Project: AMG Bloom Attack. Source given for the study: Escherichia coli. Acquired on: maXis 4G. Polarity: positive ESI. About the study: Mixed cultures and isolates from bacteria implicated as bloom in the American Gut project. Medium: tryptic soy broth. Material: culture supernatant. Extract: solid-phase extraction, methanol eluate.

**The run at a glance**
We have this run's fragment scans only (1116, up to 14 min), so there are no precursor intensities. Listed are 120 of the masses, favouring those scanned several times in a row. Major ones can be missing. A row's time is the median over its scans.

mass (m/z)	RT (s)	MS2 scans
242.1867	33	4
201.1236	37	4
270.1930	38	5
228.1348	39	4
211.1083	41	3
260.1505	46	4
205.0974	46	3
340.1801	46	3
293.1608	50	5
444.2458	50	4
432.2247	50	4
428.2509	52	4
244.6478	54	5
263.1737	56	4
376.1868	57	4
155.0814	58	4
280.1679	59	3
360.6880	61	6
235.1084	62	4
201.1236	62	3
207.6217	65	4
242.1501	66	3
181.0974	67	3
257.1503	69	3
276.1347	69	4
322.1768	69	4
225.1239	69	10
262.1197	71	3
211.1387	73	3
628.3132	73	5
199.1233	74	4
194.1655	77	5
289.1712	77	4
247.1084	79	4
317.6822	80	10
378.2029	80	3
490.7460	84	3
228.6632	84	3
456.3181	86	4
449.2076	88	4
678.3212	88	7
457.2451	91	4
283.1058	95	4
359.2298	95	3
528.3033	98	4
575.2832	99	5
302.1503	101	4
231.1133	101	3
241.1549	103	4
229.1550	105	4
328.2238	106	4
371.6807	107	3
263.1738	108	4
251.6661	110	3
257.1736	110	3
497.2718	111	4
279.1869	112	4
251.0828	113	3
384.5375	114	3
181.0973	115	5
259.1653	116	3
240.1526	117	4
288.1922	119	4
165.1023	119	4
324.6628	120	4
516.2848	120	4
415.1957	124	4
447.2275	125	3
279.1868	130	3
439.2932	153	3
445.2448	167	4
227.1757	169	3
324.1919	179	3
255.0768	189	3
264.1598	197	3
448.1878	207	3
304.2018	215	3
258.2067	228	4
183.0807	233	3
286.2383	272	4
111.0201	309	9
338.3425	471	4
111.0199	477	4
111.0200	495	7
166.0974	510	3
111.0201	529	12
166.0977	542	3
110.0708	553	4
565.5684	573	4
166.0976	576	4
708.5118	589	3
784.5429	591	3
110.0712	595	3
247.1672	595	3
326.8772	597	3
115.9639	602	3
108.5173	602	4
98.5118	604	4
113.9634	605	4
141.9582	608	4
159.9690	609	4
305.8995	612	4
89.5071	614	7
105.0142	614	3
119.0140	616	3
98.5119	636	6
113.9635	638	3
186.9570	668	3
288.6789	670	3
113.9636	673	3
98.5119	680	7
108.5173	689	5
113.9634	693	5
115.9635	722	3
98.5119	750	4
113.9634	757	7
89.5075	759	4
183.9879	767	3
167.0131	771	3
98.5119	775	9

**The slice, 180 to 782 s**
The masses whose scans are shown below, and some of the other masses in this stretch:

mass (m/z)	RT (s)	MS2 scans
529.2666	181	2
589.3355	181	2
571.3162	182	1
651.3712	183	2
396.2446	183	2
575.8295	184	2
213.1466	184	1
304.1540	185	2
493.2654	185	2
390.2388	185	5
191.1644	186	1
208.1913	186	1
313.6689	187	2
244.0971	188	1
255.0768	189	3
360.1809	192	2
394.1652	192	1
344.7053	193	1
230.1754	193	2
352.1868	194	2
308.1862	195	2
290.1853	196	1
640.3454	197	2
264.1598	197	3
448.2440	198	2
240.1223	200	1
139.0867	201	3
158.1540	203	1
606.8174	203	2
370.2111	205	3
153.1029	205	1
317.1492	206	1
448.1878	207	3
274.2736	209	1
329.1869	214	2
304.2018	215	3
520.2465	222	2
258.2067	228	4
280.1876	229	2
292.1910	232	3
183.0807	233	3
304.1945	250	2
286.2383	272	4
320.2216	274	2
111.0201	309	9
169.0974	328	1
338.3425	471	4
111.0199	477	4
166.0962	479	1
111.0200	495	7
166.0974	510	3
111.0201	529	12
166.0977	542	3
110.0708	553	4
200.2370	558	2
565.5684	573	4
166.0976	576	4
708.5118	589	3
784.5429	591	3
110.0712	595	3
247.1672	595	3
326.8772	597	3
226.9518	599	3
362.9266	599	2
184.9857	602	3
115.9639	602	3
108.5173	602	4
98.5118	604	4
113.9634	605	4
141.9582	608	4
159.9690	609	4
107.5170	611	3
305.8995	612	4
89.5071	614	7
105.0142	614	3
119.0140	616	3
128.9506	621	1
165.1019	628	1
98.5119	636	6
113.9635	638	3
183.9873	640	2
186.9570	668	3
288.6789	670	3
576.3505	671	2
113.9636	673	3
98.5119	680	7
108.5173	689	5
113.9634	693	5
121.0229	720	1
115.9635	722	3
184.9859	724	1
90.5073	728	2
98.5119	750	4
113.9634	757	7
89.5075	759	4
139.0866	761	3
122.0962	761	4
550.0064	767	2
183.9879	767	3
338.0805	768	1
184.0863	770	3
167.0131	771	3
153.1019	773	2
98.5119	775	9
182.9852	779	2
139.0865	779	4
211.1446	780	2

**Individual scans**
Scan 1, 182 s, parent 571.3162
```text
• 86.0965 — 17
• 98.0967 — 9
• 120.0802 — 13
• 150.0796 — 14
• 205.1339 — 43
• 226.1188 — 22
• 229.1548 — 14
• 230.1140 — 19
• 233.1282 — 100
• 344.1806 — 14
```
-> By mass alone: 98.0967 C6H12N+, 86.0965 C5H12N+. Formula: undetermined. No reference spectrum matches.

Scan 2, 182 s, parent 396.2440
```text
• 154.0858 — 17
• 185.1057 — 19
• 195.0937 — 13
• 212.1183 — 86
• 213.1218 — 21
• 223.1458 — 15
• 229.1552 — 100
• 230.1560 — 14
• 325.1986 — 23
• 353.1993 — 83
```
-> Formula: undetermined. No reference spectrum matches.

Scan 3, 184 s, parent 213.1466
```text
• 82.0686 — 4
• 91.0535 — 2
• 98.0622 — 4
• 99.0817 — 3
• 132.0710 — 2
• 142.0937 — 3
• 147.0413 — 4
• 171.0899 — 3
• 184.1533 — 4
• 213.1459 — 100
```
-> Best ion formula, uncertain: C10H22NaO3+. Another ion of the same compound would help confirm this.

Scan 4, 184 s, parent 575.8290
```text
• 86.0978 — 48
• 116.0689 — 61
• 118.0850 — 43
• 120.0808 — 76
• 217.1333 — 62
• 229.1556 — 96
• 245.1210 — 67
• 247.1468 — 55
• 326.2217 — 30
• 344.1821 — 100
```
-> By mass alone: 120.0808 C8H10N+, 118.0850 C5H12NO2+, 116.0689 C5H10NO2+, 86.0978 C5H12N+. Formula: undetermined. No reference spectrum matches.

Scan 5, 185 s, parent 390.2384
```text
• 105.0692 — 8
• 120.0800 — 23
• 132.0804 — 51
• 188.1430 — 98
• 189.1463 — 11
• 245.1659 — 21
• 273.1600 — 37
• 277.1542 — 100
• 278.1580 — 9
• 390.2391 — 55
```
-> Best ion formula, uncertain: C21H32N3O4+. Estimated probability 0.78.
Fragment ions:
105.0692 C8H9+
120.0800 C8H10N+
132.0804 C9H10N+
188.1430 C13H18N+
245.1659 C15H21N2O+ loss of C6H11NO3
273.1600 C16H21N2O2+ loss of C5H11NO2
277.1542 C15H21N2O3+ loss of C6H11NO
390.2391 precursor

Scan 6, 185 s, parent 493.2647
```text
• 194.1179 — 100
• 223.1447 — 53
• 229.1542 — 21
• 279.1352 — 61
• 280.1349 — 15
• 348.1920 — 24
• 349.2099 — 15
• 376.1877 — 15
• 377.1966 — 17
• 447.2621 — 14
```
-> C24H37N4O7+; most likely C24H36N4O7 as [M+H]+. No structure assigned. Estimated probability 0.83.
Fragment ions:
194.1179 C11H16NO2+
223.1447 C12H19N2O2+
229.1542 C11H21N2O3+
279.1352 C14H19N2O4+
376.1877 C19H26N3O5+ loss of C5H11NO2
447.2621 C23H35N4O5+ loss of CH2O2

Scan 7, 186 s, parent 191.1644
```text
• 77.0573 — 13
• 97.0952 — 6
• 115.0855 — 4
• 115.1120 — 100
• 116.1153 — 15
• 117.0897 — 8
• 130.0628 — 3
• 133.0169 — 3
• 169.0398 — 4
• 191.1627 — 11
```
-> C10H23O3+; most likely C10H22O3 as [M+H]+. No structure assigned. Estimated probability 0.80. Likely class: Organooxygen compounds. This scan alone may not settle the call.
Fragment ions:
115.1120 C7H15O+ loss of C3H8O2
117.0897 C6H13O2+ loss of C4H10O
191.1627 precursor

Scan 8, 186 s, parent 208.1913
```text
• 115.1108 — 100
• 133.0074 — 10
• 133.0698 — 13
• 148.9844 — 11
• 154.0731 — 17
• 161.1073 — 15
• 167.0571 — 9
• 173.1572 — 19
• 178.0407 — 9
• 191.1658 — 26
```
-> Comes out with scan 7, and the two masses fit one molecule, C10H22O3, as [M+H]+ there and [M+NH4]+ here. So this ion is probably C10H26NO3+.
Fragment ions:
115.1108 C7H15O+
191.1658 C10H23O3+ loss of NH3
Candidates for C10H22O3 [M+NH4]+, with the chance of each:
1-(1-butoxypropan-2-yloxy)propan-2-ol, CCCCOCC(C)OCC(C)O, p=12%
other, p=88%

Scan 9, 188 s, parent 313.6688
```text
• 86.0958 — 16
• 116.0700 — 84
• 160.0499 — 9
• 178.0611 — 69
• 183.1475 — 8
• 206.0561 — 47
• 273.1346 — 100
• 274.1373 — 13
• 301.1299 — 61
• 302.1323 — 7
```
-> By mass alone: 86.0958 C5H12N+. Formula: undetermined. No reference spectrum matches.

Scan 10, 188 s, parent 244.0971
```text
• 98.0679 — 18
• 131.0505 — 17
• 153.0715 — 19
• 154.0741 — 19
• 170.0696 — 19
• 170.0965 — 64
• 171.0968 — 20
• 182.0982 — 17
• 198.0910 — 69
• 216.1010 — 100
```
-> C14H14NO3+; most likely C14H13NO3 as [M+H]+. No structure assigned.

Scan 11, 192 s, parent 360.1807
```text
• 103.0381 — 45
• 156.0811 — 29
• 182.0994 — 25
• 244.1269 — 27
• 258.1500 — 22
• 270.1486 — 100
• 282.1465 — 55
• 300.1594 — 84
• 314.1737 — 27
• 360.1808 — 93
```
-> C20H26NO5+; most likely C20H25NO5 as [M+H]+. No structure assigned. Estimated probability 0.78.
Fragment ions:
103.0381 C4H7O3+
156.0811 C11H10N+
258.1500 C16H20NO2+ loss of C4H6O3
270.1486 C17H20NO2+ loss of C3H6O3
282.1465 C18H20NO2+ loss of C2H6O3
300.1594 C18H22NO3+ loss of C2H4O2
314.1737 C19H24NO3+ loss of CH2O2
360.1808 precursor

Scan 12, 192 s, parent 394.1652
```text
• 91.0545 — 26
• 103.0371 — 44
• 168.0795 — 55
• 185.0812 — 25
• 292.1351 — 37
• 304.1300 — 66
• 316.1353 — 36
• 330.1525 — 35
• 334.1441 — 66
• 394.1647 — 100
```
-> Best ion formula, uncertain: C23H24NO5+. Estimated probability 0.68.
Fragment ions:
91.0545 C7H7+
168.0795 C12H10N+
185.0812 C9H13O4+
292.1351 C19H18NO2+ loss of C4H6O3
316.1353 C21H18NO2+ loss of C2H6O3
334.1441 C21H20NO3+ loss of C2H4O2
394.1647 precursor

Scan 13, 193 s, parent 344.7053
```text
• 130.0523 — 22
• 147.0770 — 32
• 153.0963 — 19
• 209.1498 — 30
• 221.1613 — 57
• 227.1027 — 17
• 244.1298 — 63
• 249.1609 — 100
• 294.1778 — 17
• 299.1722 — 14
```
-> Formula: undetermined. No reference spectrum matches.

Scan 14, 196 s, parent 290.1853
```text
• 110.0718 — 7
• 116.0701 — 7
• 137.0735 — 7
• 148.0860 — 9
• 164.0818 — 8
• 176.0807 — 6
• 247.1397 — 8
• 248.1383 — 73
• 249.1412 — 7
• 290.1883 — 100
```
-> Best ion formula, uncertain: C16H24N3O2+. This scan alone may not settle the call. Estimated probability 0.71.
Fragment ions:
110.0718 C5H8N3+ loss of C11H16O2
116.0701 C5H10NO2+ loss of C11H14N2
148.0860 C8H10N3+ loss of C8H14O2
164.0818 C8H10N3O+ loss of C8H14O
176.0807 C9H10N3O+ loss of C7H14O
248.1383 C13H18N3O2+ loss of C3H6
290.1883 precursor

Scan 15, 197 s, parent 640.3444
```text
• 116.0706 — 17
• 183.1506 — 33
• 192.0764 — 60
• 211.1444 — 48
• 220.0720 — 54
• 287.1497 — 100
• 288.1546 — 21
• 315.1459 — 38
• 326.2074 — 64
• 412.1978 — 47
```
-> C32H46N7O7+; most likely C32H45N7O7 as [M+H]+. No structure assigned. Estimated probability 0.80. Likely class: Carboxylic acids and derivatives.
Fragment ions:
116.0706 C5H10NO2+
183.1506 C10H19N2O+
192.0764 C9H10N3O2+
211.1444 C11H19N2O2+
220.0720 C10H10N3O3+
412.1978 C21H26N5O4+

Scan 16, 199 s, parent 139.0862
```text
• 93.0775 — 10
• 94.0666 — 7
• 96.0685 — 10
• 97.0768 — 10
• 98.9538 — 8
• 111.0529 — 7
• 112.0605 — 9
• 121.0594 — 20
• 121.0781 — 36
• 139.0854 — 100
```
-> Best ion formula, uncertain: C7H11N2O+.

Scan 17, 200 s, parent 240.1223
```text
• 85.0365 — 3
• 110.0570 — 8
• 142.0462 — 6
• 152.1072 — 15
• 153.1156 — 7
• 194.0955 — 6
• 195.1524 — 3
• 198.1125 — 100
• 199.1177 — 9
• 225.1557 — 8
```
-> C12H18NO4+; most likely C12H17NO4 as [M+H]+. No structure assigned. This scan alone may not settle the call. Estimated probability 0.77.
Fragment ions:
152.1072 C9H14NO+ loss of C3H4O3
198.1125 C10H16NO3+ loss of C2H2O

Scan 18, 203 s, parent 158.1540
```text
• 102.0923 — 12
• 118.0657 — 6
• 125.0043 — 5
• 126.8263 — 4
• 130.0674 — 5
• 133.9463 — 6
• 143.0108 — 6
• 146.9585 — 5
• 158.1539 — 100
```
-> C9H20NO+; most likely C9H19NO as [M+H]+. No structure assigned.

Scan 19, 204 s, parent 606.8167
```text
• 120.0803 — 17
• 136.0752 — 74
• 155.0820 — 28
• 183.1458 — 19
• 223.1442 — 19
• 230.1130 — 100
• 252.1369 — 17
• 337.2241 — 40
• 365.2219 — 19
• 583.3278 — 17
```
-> Formula: undetermined. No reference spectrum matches.

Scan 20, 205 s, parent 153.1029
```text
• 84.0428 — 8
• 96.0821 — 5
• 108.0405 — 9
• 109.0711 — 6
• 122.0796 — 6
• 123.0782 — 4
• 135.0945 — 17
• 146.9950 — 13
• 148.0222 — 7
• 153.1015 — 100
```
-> Best ion formula, uncertain: C8H13N2O+. This scan alone may not settle the call.

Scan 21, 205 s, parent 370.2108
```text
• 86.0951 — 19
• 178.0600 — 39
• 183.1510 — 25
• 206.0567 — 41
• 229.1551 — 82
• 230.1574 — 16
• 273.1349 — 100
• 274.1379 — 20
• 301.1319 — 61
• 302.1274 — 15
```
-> Best ion formula, uncertain: C21H28N3O3+. Another ion of the same compound would help confirm this. Estimated probability 0.56.
Fragment ions:
86.0951 C5H12N+
178.0600 C8H8N3O2+ loss of C13H20O
206.0567 C9H8N3O3+ loss of C12H20
229.1551 C11H21N2O3+ loss of C10H7N

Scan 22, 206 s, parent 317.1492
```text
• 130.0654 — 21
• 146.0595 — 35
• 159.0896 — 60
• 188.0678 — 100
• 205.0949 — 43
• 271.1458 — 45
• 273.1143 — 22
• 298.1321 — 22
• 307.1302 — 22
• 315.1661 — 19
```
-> Best ion formula, uncertain: C17H21N2O4+. Estimated probability 0.57. Likely class: Carboxylic acids and derivatives.
Fragment ions:
130.0654 C9H8N+ loss of C8H13NO4
146.0595 C9H8NO+ loss of C8H13NO3
205.0949 C11H13N2O2+ loss of C6H8O2
271.1458 C16H19N2O2+ loss of CH2O2
273.1143 C16H17O4+ loss of CH4N2

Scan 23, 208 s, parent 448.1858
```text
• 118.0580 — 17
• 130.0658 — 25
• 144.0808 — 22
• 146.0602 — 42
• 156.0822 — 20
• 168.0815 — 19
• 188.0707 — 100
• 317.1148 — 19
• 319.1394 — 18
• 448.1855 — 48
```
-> Best ion formula, uncertain: C25H26N3O5+. This scan alone may not settle the call. Estimated probability 0.81.
Fragment ions:
130.0658 C9H8N+
144.0808 C10H10N+
146.0602 C9H8NO+
156.0822 C11H10N+
168.0815 C12H10N+
188.0707 C11H10NO2+
448.1855 precursor

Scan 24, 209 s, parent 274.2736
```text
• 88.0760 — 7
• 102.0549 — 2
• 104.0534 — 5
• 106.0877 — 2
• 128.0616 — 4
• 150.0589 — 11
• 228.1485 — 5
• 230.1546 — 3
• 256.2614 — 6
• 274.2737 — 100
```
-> Best ion formula, uncertain: C16H36NO2+.

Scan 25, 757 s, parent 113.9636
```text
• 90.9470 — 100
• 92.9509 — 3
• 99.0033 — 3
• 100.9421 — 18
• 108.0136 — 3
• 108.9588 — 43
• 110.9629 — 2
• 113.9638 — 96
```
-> Reads as inorganic or metal-containing ion. Estimated probability 0.80.

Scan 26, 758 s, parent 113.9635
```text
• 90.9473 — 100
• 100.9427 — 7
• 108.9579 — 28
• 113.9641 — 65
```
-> Reads as inorganic or metal-containing ion. Estimated probability 0.80.

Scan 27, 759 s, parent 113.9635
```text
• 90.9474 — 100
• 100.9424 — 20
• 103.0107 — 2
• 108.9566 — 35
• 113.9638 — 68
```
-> Reads as inorganic or metal-containing ion. Estimated probability 0.80.

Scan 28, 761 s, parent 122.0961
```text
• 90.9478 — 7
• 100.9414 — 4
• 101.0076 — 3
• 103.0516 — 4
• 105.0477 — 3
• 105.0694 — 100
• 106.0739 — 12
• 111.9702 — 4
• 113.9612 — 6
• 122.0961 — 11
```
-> The ion is C8H12N+. Estimated probability 0.96. Likely class: Benzene and substituted derivatives. This scan alone may not settle the call.
Fragment ions:
105.0694 C8H9+ loss of NH3
122.0961 precursor

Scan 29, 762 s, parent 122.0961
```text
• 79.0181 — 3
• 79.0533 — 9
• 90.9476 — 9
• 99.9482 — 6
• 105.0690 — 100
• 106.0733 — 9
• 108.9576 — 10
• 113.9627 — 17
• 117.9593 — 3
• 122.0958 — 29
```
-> The ion is C8H12N+. Estimated probability 0.96. Likely class: Benzene and substituted derivatives. This scan alone may not settle the call.
Fragment ions:
79.0533 C6H7+ loss of C2H5N
105.0690 C8H9+ loss of NH3
122.0958 precursor

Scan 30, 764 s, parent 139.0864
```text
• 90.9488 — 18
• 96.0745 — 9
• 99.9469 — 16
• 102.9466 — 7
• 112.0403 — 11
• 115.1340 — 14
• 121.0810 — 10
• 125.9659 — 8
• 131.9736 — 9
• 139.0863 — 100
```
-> The ion is C7H11N2O+. This scan alone may not settle the call.

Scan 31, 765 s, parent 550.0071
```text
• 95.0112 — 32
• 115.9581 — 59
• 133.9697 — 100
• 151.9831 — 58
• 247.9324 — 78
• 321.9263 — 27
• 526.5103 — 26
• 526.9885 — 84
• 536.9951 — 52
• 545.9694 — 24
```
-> Reads as inorganic or metal-containing ion. This scan alone may not settle the call. Estimated probability 0.71.

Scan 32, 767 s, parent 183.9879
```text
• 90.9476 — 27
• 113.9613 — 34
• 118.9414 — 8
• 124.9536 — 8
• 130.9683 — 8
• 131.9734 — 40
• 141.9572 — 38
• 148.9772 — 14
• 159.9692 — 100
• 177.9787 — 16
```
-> Reads as inorganic or metal-containing ion. Estimated probability 0.80.

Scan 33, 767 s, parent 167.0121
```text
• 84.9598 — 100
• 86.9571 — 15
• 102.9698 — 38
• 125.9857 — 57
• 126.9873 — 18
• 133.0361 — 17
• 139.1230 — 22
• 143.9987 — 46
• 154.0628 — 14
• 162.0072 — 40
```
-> Reads as calcium adduct ion (CaC5H7N2O2+). Estimated probability 0.86.

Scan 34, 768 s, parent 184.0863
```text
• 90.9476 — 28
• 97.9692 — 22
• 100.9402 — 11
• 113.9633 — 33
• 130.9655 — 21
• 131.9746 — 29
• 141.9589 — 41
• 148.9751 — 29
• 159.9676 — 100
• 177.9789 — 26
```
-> Reads as inorganic or metal-containing ion. Estimated probability 0.80.

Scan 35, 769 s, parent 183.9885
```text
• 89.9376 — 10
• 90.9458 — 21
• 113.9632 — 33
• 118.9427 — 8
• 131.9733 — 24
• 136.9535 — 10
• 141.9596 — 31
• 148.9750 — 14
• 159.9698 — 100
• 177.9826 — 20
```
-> Reads as inorganic or metal-containing ion. Estimated probability 0.80.

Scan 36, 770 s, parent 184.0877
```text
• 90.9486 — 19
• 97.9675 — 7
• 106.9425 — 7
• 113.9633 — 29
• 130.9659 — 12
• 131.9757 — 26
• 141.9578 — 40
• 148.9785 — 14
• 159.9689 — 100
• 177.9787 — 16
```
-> Reads as inorganic or metal-containing ion. Estimated probability 0.80.

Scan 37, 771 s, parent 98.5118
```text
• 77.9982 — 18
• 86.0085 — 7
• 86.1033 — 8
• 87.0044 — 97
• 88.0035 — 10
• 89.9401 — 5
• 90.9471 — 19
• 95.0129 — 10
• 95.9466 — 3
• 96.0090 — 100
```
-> Formula: undetermined. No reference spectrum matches.

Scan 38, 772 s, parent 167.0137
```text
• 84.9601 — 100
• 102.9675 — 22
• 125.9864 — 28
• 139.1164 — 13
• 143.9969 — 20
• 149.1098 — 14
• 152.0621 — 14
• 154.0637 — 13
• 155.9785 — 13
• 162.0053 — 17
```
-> Reads as manganese adduct ion (MnC6H10NO+). Estimated probability 0.63.

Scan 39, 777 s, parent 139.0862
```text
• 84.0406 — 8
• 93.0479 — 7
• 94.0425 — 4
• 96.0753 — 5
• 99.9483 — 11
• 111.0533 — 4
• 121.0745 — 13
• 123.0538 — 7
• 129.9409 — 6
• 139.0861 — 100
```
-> C7H11N2O+; most likely C7H10N2O as [M+H]+. No structure assigned.

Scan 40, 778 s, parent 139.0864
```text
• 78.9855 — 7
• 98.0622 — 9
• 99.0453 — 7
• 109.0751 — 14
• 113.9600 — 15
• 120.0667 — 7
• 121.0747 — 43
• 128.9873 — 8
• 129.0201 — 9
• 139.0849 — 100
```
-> C7H11N2O+; most likely C7H10N2O as [M+H]+. No structure assigned. Estimated probability 0.89.
Fragment ions:
109.0751 C6H9N2+ loss of CH2O
121.0747 C7H9N2+ loss of H2O
139.0849 precursor
Candidates for C7H10N2O [M+H]+, with the chance of each:
2-methyl-3,5,7,7a-tetrahydrofuro[3,4-d]pyrimidine, CC1=NC2COCC2=CN1, p=13%
(5-cyclopropyl-1H-imidazol-2-yl)methanol, OCc1ncc(C2CC2)[nH]1, p=8%
3-hydroxyheptanedinitrile, N#CCCCC(O)CC#N, p=7%
3-(1-methylimidazol-2-yl)prop-2-en-1-ol, Cn1ccnc1C=CCO, p=6%
other, p=66%

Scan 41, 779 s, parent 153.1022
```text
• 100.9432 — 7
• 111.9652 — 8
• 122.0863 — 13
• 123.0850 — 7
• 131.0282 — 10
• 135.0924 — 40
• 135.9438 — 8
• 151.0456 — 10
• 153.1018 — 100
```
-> Best ion formula, uncertain: C8H13N2O+.

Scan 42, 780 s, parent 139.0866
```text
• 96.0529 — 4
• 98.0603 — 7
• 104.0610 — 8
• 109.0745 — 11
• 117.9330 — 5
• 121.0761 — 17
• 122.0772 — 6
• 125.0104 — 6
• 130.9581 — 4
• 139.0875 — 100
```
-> Best ion formula, uncertain: C7H11N2O+.

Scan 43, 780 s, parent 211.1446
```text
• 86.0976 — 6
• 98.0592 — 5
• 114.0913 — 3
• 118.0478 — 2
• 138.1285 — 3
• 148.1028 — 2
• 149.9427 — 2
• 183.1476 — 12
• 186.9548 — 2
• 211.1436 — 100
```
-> [M+H]+ of C11H18N2O2; a weak lead is Cyclo(proline-leucine), CC(C)CC1NC(=O)C2CCCN2C1=O or something close to it. Estimated probability 0.58. Likely class: Carboxylic acids and derivatives.
Fragment ions:
86.0976 C5H12N+ loss of C6H7NO2
98.0592 C5H8NO+ loss of C6H11NO
114.0913 C6H12NO+ loss of C5H7NO
138.1285 C9H16N+ loss of C2H3NO2
183.1476 C10H19N2O+ loss of CO
211.1436 precursor

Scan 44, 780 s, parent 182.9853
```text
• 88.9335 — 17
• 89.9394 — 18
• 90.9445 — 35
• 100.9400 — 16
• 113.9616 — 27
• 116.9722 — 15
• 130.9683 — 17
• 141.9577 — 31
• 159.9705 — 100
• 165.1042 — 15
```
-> Reads as inorganic or metal-containing ion. This scan alone may not settle the call. Estimated probability 0.78.

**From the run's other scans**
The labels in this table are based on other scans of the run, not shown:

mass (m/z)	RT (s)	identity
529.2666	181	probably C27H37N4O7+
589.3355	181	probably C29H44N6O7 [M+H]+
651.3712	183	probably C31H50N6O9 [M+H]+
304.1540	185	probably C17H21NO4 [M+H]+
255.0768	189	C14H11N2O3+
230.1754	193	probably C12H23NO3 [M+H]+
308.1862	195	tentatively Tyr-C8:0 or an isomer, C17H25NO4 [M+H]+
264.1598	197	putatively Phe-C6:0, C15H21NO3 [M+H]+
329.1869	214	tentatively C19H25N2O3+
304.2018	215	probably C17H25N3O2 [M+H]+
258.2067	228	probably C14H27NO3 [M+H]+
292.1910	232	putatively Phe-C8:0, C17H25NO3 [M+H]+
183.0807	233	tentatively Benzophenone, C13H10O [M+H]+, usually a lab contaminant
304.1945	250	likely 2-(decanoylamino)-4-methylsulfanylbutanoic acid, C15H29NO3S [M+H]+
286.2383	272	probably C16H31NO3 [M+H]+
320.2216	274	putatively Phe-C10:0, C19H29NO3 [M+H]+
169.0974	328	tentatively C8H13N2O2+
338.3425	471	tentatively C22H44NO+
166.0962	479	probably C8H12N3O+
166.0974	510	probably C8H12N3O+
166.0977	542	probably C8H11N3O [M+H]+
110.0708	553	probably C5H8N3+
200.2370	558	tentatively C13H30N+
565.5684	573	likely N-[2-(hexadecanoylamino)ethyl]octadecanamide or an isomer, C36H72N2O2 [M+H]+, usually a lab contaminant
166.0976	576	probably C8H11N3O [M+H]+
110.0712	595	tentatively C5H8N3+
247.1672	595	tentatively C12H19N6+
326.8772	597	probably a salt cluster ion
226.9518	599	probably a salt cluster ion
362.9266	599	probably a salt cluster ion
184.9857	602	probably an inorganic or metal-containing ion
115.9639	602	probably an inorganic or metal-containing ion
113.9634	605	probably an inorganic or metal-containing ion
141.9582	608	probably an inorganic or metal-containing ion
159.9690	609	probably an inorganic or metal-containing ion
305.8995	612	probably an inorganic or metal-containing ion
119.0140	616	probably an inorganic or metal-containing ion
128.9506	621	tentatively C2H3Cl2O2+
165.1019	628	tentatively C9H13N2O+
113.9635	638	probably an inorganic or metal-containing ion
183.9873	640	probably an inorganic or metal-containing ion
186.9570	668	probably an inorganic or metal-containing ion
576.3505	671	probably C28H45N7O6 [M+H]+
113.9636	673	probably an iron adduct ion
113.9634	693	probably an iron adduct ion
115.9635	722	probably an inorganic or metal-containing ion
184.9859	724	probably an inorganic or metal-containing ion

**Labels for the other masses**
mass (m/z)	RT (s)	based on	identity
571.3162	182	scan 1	unknown
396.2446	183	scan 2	unknown
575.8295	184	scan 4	unknown
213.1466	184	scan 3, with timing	probably [M+Na]+ of the molecule that gives 191.1644 (C10H22O3)
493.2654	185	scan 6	probably C24H36N4O7 [M+H]+
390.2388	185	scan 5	tentatively C21H32N3O4+
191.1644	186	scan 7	probably C10H22O3 [M+H]+
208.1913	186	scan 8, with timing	probably [M+NH4]+ of the molecule that gives 191.1644 (C10H22O3)
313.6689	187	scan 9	unknown
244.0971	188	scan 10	probably C14H13NO3 [M+H]+
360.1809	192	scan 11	probably C20H25NO5 [M+H]+
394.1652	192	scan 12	tentatively C23H24NO5+
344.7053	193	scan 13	unknown
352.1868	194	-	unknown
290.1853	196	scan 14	tentatively C16H24N3O2+
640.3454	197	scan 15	probably C32H45N7O7 [M+H]+
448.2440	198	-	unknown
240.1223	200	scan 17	probably C12H17NO4 [M+H]+
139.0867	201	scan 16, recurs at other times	tentatively C7H11N2O+ (perhaps background, or a peak's tail)
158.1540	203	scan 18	probably C9H19NO [M+H]+
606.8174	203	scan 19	unknown
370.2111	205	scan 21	tentatively C21H28N3O3+
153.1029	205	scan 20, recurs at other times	tentatively C8H13N2O+ (perhaps background, or a peak's tail)
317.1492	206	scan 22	tentatively C17H21N2O4+
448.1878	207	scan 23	tentatively C25H26N3O5+
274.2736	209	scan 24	tentatively C16H36NO2+
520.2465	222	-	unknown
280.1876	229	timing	probably [M+Na]+ of the molecule that gives 258.2067 (C14H27NO3)
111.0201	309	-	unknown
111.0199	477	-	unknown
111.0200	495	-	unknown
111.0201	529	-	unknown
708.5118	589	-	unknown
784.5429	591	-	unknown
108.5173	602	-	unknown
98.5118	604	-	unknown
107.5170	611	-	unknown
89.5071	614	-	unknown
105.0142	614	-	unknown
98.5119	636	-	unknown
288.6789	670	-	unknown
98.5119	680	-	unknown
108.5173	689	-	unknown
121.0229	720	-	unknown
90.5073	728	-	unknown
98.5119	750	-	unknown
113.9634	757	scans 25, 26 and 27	probably an inorganic or metal-containing ion
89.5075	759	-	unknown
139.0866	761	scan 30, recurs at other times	probably C7H11N2O+ (perhaps background, or a peak's tail)
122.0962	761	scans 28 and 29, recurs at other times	probably C8H12N+ (perhaps background, or a peak's tail)
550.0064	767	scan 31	probably an inorganic or metal-containing ion
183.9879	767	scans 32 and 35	probably an inorganic or metal-containing ion
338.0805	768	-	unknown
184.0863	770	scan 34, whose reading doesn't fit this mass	unknown
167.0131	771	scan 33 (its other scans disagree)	probably a calcium adduct ion
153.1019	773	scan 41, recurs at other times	tentatively C8H13N2O+ (perhaps background, or a peak's tail)
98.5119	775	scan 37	unknown
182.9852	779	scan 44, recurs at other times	probably an inorganic or metal-containing ion (perhaps background, or a peak's tail)
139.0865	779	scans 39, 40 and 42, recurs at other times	probably C7H10N2O [M+H]+ (perhaps background, or a peak's tail)
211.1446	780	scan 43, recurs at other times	tentatively Cyclo(proline-leucine) or an isomer, C11H18N2O2 [M+H]+ (perhaps background, or a peak's tail)

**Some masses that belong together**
- At 186 s, 3 masses probably come from one molecule, C10H22O3: 191.1644 [M+H]+, 213.1466 [M+Na]+ and 208.1913 [M+NH4]+.
- At 228 s, 2 masses probably come from one molecule, C14H27NO3: 258.2067 [M+H]+ and 280.1876 [M+Na]+.